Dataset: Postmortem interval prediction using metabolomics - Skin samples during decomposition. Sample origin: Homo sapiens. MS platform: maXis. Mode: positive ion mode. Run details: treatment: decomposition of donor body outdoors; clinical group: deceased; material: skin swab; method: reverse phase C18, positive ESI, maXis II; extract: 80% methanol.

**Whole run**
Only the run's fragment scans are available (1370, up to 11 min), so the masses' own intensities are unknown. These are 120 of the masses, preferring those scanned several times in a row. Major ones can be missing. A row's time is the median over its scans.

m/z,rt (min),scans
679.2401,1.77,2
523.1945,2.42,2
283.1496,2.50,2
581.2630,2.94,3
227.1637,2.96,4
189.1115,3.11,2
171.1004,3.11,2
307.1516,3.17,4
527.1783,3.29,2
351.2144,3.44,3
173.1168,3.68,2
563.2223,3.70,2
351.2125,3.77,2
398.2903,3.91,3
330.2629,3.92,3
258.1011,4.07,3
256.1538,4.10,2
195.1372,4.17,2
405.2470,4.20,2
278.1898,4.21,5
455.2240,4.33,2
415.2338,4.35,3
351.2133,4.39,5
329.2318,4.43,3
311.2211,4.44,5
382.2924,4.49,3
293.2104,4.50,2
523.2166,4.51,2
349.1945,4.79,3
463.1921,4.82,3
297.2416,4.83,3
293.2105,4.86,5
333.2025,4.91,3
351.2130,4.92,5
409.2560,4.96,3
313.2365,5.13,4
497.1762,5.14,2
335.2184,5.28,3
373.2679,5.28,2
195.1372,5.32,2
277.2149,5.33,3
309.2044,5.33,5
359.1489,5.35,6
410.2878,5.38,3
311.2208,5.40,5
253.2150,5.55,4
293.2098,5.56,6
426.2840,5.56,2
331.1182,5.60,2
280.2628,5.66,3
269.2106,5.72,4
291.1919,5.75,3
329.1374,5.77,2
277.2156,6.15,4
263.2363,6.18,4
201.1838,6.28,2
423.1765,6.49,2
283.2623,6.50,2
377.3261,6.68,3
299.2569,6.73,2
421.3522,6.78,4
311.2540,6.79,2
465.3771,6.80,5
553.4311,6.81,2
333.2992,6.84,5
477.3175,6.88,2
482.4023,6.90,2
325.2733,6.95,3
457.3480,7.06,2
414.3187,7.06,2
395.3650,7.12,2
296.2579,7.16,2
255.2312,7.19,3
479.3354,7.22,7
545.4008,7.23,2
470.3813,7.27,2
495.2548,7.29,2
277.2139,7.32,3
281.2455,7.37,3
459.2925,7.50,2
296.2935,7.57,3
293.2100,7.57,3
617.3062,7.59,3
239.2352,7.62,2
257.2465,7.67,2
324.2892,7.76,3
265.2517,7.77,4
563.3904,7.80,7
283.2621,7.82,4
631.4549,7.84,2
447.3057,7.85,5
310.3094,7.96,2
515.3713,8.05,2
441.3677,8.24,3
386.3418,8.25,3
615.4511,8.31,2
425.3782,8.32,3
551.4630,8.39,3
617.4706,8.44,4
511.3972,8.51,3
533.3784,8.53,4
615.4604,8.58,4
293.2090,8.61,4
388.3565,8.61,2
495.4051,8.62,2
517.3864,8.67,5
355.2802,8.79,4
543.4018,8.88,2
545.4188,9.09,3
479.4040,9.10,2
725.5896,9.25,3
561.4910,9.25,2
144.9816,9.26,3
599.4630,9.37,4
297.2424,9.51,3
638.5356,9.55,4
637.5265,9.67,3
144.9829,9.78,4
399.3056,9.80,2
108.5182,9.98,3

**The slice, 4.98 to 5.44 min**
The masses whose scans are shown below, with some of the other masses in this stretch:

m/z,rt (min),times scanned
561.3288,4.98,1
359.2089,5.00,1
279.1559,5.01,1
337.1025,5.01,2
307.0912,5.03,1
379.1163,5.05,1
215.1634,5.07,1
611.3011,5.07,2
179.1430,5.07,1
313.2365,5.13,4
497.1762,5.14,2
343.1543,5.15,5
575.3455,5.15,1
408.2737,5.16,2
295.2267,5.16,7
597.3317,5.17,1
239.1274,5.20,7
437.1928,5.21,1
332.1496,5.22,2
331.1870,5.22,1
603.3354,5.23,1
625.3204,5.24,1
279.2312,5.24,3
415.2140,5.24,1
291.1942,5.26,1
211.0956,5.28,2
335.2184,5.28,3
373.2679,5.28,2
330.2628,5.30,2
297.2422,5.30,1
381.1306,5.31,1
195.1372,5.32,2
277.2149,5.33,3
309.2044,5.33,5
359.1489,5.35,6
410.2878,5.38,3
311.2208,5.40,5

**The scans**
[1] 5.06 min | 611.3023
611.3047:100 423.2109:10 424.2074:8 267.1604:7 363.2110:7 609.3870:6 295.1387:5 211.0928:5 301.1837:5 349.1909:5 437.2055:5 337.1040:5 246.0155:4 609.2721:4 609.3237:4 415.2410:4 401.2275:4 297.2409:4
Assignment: The ion is C29H48NaO12+. This ion alone may not settle the call.

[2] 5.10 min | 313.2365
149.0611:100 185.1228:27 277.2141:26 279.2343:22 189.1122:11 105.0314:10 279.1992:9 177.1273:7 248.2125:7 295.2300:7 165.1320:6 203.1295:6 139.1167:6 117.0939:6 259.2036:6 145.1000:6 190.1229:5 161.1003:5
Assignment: Best ion formula, uncertain: C18H33O4+.
Assigned peaks: 145.1000 C11H13+; 149.0611 C9H9O2+; 189.1122 C9H17O4+; 203.1295 C10H19O4+; 259.2036 C18H27O+ loss of 3 H2O; 277.2141 C18H29O2+ loss of 2 H2O; 295.2300 C18H31O3+ loss of H2O

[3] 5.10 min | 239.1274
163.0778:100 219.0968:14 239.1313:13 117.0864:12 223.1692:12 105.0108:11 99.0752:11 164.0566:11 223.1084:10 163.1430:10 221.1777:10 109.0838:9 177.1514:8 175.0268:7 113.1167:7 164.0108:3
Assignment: The ion is C13H19O4+. A better scan would help confirm this. Much of the strong signal is not assigned to this ion.

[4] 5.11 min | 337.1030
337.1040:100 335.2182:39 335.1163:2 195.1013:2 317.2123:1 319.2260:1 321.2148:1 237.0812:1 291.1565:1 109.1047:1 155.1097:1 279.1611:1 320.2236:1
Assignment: Best ion formula, uncertain: C18H18NaO5+. This ion alone may not settle the call.

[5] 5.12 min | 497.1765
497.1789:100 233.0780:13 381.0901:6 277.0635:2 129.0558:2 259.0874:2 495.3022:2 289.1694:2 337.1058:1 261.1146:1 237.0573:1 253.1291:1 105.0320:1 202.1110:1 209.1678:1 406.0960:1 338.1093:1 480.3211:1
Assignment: C25H30NaO9+; most likely C25H30O9 as [M+Na]+. No structure assigned. Class: Benzene and substituted derivatives. A better scan would help confirm this.
Assigned peaks: 129.0558 C6H9O3+; 233.0780 C11H14NaO4+; 253.1291 C10H21O7+; 261.1146 C15H17O4+; 497.1789 C25H30NaO9+ precursor

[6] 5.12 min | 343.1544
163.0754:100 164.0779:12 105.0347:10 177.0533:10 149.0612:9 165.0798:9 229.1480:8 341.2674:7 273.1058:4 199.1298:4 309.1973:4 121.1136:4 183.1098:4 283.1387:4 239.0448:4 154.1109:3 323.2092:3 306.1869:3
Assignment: Likely Di(propylene glycol) dibenzoate, CC(COCC(C)OC(=O)c1ccccc1)OC(=O)c1ccccc1 (C20H22O5, [M+H]+).
Ranked candidates for C20H22O5 [M+H]+: Di(propylene glycol) dibenzoate, CC(COCC(C)OC(=O)c1ccccc1)OC(=O)c1ccccc1, p=0.83; 2-(2-benzoyloxypropoxy)propyl benzoate, CC(COC(=O)c1ccccc1)OCC(C)OC(=O)c1ccccc1, p=0.06; none of these, p=0.11
Assigned peaks: 105.0347 C7H5O+ benzoyl; 149.0612 C9H9O2+ (*C(C)OC(=O)c1ccccc1); 163.0754 C10H11O2+ (*CC(C)OC(=O)c1ccccc1); 177.0533 C10H9O3+

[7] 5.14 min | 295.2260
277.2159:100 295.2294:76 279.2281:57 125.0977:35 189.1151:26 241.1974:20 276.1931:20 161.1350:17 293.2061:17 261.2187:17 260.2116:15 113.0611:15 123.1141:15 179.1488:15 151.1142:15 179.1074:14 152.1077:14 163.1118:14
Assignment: The ion is C18H31O3+. Much of the strong signal is not assigned to this ion.

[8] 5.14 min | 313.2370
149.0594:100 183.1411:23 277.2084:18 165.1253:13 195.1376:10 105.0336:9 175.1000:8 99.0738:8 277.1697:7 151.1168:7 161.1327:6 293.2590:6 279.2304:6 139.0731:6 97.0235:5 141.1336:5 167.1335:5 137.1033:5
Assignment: Best ion formula, uncertain: C18H33O4+.
Assigned peaks: 105.0336 C7H5O+; 149.0594 C9H9O2+; 161.1327 C12H17+; 195.1376 C12H19O2+

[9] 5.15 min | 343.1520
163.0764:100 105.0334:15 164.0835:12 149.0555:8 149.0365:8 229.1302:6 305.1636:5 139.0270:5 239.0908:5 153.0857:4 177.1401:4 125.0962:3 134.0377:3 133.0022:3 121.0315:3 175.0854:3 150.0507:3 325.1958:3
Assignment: Tentatively Di(propylene glycol) dibenzoate, CC(COCC(C)OC(=O)c1ccccc1)OC(=O)c1ccccc1 (C20H22O5, [M+H]+). A better scan would help confirm this.
Ranked candidates for C20H22O5 [M+H]+: Di(propylene glycol) dibenzoate, CC(COCC(C)OC(=O)c1ccccc1)OC(=O)c1ccccc1, p=0.56; 2-(2-benzoyloxypropoxy)propyl benzoate, CC(COC(=O)c1ccccc1)OCC(C)OC(=O)c1ccccc1, p=0.04; none of these, p=0.40
Assigned peaks: 105.0334 C7H5O+; 163.0764 C10H11O2+; 239.0908 C12H15O5+

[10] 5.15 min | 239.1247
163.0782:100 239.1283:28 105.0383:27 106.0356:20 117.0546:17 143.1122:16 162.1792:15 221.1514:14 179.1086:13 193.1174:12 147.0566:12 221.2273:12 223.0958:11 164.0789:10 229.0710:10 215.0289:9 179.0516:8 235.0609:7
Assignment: The ion is C13H19O4+. A better scan would help confirm this. Much of the strong signal is not assigned to this ion.

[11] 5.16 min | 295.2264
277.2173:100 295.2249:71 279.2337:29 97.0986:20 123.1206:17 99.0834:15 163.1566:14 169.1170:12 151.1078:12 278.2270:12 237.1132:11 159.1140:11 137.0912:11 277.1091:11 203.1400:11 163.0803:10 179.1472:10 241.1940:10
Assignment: The ion is C18H31O3+.

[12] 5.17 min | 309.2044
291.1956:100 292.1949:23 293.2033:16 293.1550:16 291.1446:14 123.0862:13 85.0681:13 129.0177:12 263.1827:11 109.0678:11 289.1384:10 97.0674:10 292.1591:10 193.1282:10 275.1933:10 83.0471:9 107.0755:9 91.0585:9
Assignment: Best ion formula, uncertain: C18H29O4+. A better scan would help confirm this.

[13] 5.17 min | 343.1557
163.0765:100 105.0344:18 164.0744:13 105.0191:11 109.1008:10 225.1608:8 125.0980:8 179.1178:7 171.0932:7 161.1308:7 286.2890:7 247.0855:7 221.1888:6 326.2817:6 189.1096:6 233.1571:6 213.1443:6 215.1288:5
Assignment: Tentatively Di(propylene glycol) dibenzoate, CC(COCC(C)OC(=O)c1ccccc1)OC(=O)c1ccccc1 or a related isomer (C20H22O5, [M+H]+).
Ranked candidates for C20H22O5 [M+H]+: Di(propylene glycol) dibenzoate, CC(COCC(C)OC(=O)c1ccccc1)OC(=O)c1ccccc1, p=0.43; 3-(3-benzoyloxypropoxy)propyl benzoate, O=C(OCCCOCCCOC(=O)c1ccccc1)c1ccccc1, p=0.03; 2-(2-benzoyloxypropoxy)propyl benzoate, CC(COC(=O)c1ccccc1)OCC(C)OC(=O)c1ccccc1, p=0.03; none of these, p=0.51
Assigned peaks: 105.0191 C3H5O4+; 105.0344 C7H5O+; 109.1008 C8H13+; 161.1308 C12H17+; 163.0765 C10H11O2+

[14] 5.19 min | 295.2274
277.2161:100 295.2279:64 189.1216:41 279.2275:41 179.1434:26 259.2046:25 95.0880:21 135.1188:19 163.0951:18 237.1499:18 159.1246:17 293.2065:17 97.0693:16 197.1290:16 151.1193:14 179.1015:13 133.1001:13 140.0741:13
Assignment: Best ion formula, uncertain: C18H31O3+.

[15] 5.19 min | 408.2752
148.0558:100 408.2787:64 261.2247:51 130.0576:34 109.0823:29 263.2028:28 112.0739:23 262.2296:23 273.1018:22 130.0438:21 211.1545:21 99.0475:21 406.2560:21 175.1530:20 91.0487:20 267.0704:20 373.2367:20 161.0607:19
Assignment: The ion is C23H38NO5+. A better scan would help confirm this.

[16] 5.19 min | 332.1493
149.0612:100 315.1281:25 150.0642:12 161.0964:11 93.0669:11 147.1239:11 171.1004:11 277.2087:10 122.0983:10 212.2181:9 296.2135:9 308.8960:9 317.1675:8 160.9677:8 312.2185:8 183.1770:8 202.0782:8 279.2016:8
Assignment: Best ion formula, uncertain: C18H22NO5+.
Assigned peaks: 122.0983 C8H12N+; 149.0612 C9H9O2+; 161.0964 C11H13O+; 171.1004 C9H15O3+

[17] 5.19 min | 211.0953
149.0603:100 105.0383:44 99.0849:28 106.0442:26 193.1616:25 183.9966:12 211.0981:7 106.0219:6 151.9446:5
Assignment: Likely 2-(2-Hydroxyethoxy)ethyl benzoate, O=C(OCCOCCO)c1ccccc1 (C11H14O4, [M+H]+). Much of the strong signal is not assigned to this ion.

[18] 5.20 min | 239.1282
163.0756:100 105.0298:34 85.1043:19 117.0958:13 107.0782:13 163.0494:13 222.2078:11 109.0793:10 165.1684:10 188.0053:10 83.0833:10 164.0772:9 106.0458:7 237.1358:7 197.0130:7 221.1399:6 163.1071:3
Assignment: The ion is C13H19O4+. A better scan would help confirm this. Much of the strong signal is not assigned to this ion.

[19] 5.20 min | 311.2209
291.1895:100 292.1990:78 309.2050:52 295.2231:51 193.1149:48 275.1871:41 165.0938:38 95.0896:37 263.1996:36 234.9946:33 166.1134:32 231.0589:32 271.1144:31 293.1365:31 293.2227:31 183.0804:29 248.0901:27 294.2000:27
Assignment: Best ion formula, uncertain: C18H31O4+. A better scan would help confirm this. Much of the strong signal is not assigned to this ion.

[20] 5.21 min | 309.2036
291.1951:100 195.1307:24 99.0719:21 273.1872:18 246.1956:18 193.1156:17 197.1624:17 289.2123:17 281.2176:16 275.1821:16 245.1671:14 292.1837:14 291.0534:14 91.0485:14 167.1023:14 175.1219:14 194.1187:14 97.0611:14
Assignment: Best ion formula, uncertain: C18H29O4+. A better scan would help confirm this. Much of the strong signal is not assigned to this ion.

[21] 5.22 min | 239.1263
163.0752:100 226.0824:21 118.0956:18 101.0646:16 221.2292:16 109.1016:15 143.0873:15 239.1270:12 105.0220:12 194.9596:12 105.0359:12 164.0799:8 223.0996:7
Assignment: C13H19O4+; most likely C13H18O4 as [M+H]+. No structure assigned. A better scan would help confirm this.
Assigned peaks: 109.1016 C8H13+; 143.0873 C11H11+; 163.0752 C10H11O2+ loss of C3H8O2; 239.1270 C13H19O4+ precursor

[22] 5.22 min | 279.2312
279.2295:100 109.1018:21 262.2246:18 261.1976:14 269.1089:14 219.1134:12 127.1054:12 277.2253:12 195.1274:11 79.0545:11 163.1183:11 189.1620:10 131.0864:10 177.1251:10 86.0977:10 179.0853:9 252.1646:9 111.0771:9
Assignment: Low-mass fragments fit 109.1018 C8H13+, 86.0977 C5H12N+.

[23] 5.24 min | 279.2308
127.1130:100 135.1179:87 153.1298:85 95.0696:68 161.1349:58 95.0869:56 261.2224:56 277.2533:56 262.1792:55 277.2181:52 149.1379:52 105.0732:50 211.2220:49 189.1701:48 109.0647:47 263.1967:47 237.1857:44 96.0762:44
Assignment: Precursor loses H2O to 261.2224, C3H6 to 237.1857. Low-mass fragments fit 135.1179 C10H15+, 95.0869 C7H11+.

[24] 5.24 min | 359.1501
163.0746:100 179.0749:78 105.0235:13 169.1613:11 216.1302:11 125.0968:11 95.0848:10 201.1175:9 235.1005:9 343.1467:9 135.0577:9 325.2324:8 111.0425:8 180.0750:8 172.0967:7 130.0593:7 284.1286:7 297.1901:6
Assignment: C20H23O6+; most likely C20H22O6 as [M+H]+. No structure assigned. Class: Benzene and substituted derivatives. A better scan would help confirm this.
Assigned peaks: 95.0848 C7H11+; 111.0425 C6H7O2+; 125.0968 C8H13O+; 163.0746 C10H11O2+

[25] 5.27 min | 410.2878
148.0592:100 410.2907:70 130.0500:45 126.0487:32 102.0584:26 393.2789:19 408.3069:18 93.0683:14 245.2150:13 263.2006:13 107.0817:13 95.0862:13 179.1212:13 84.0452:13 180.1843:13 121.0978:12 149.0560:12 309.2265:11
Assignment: C23H40NO5+; most likely C23H39NO5 as [M+H]+. No structure assigned. Class: Carboxylic acids and derivatives.
Assigned peaks: 84.0452 C4H6NO+; 93.0683 C7H9+; 95.0862 C7H11+; 130.0500 C5H8NO3+; 148.0592 C5H10NO4+; 263.2006 C17H27O2+; 410.2907 C23H40NO5+ precursor

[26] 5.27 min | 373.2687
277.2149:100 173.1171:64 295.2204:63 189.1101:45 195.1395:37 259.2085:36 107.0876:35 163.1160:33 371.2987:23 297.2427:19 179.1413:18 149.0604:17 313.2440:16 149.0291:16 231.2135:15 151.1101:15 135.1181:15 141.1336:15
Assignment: Precursor loses C6H6 to 295.2204. Low-mass fragments fit 135.1181 C10H15+.

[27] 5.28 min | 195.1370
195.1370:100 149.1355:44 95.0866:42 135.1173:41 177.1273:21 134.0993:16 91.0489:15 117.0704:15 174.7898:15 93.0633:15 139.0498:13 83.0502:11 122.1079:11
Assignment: C12H19O2+; most likely C12H18O2 as [M+H]+. No structure assigned.
Ranked candidates for C12H18O2 [M+H]+: 2,2,3-trimethyl-4-oxatricyclo[4.3.1.03,7]decan-5-one, CC1(C)C2CCC3C(C2)C(=O)OC31C, p=0.12; 7-oxatricyclo[6.4.1.04,13]tridecan-6-one, O=C1CC2CCC3CCCCC(O1)C32, p=0.06; none of these, p=0.82
Assigned peaks: 83.0502 C5H7O+; 95.0866 C7H11+; 117.0704 C9H9+; 135.1173 C10H15+ loss of C2H4O2; 177.1273 C12H17O+ loss of H2O; 195.1370 C12H19O2+ precursor

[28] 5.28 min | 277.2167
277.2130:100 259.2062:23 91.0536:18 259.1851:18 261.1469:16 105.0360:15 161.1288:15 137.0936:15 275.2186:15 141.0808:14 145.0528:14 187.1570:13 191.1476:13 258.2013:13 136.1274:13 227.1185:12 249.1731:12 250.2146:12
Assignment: Best ion formula, uncertain: C18H29O2+. Much of the strong signal is not assigned to this ion.

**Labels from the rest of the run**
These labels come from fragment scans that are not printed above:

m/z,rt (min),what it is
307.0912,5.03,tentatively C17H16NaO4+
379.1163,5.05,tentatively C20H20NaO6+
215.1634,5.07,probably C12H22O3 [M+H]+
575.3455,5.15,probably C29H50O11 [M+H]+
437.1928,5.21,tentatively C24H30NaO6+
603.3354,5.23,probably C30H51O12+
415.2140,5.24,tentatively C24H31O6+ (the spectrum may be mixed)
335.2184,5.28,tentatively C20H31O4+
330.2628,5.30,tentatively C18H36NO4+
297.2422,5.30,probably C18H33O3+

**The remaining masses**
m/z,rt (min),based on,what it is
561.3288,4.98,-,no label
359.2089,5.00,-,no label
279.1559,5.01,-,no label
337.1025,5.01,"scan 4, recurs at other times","tentatively C18H18NaO5+ (perhaps background, or a peak's tail)"
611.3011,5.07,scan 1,probably C29H48NaO12+
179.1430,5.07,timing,probably [M+H-2H2O]+ of the molecule that gives 215.1634 (C12H22O3)
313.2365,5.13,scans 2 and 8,tentatively C18H33O4+
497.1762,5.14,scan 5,probably C25H30O9 [M+Na]+
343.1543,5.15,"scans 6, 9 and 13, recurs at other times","likely Di(propylene glycol) dibenzoate, C20H22O5 [M+H]+, usually a lab contaminant (perhaps background, or a peak's tail)"
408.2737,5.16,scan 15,probably C23H38NO5+
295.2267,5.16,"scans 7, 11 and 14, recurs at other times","probably C18H31O3+ (the spectrum may be mixed) (perhaps background, or a peak's tail)"
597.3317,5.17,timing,probably [M+Na]+ of the molecule that gives 575.3455 (C29H50O11)
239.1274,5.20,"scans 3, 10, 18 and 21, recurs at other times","probably C13H18O4 [M+H]+ (perhaps background, or a peak's tail)"
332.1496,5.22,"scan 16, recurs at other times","tentatively C18H22NO5+ (perhaps background, or a peak's tail)"
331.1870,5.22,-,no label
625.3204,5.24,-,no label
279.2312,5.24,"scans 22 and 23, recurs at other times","no label (perhaps background, or a peak's tail)"
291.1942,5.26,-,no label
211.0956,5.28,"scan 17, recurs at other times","likely 2-(2-Hydroxyethoxy)ethyl benzoate, C11H14O4 [M+H]+ (the spectrum may be mixed), usually a lab contaminant (perhaps background, or a peak's tail)"
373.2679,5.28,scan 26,no label
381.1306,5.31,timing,probably [M+Na]+ of the molecule that gives 359.1489 (C20H22O6)
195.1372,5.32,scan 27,probably C12H18O2 [M+H]+
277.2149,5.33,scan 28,tentatively C18H29O2+ (the spectrum may be mixed)
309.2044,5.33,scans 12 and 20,tentatively C18H29O4+
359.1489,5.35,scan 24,probably C20H22O6 [M+H]+
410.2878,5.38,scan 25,probably C23H39NO5 [M+H]+
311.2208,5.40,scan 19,tentatively C18H31O4+ (the spectrum may be mixed)

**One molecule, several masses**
- At 5.07 min, 2 masses probably come from one molecule, C12H22O3: 215.1634 [M+H]+ and 179.1430 [M+H-2H2O]+.
- At 5.15 min, 2 masses probably come from one molecule, C29H50O11: 575.3455 [M+H]+ and 597.3317 [M+Na]+.
- At 5.35 min, 2 masses probably come from one molecule, C20H22O6: 359.1489 [M+H]+ and 381.1306 [M+Na]+.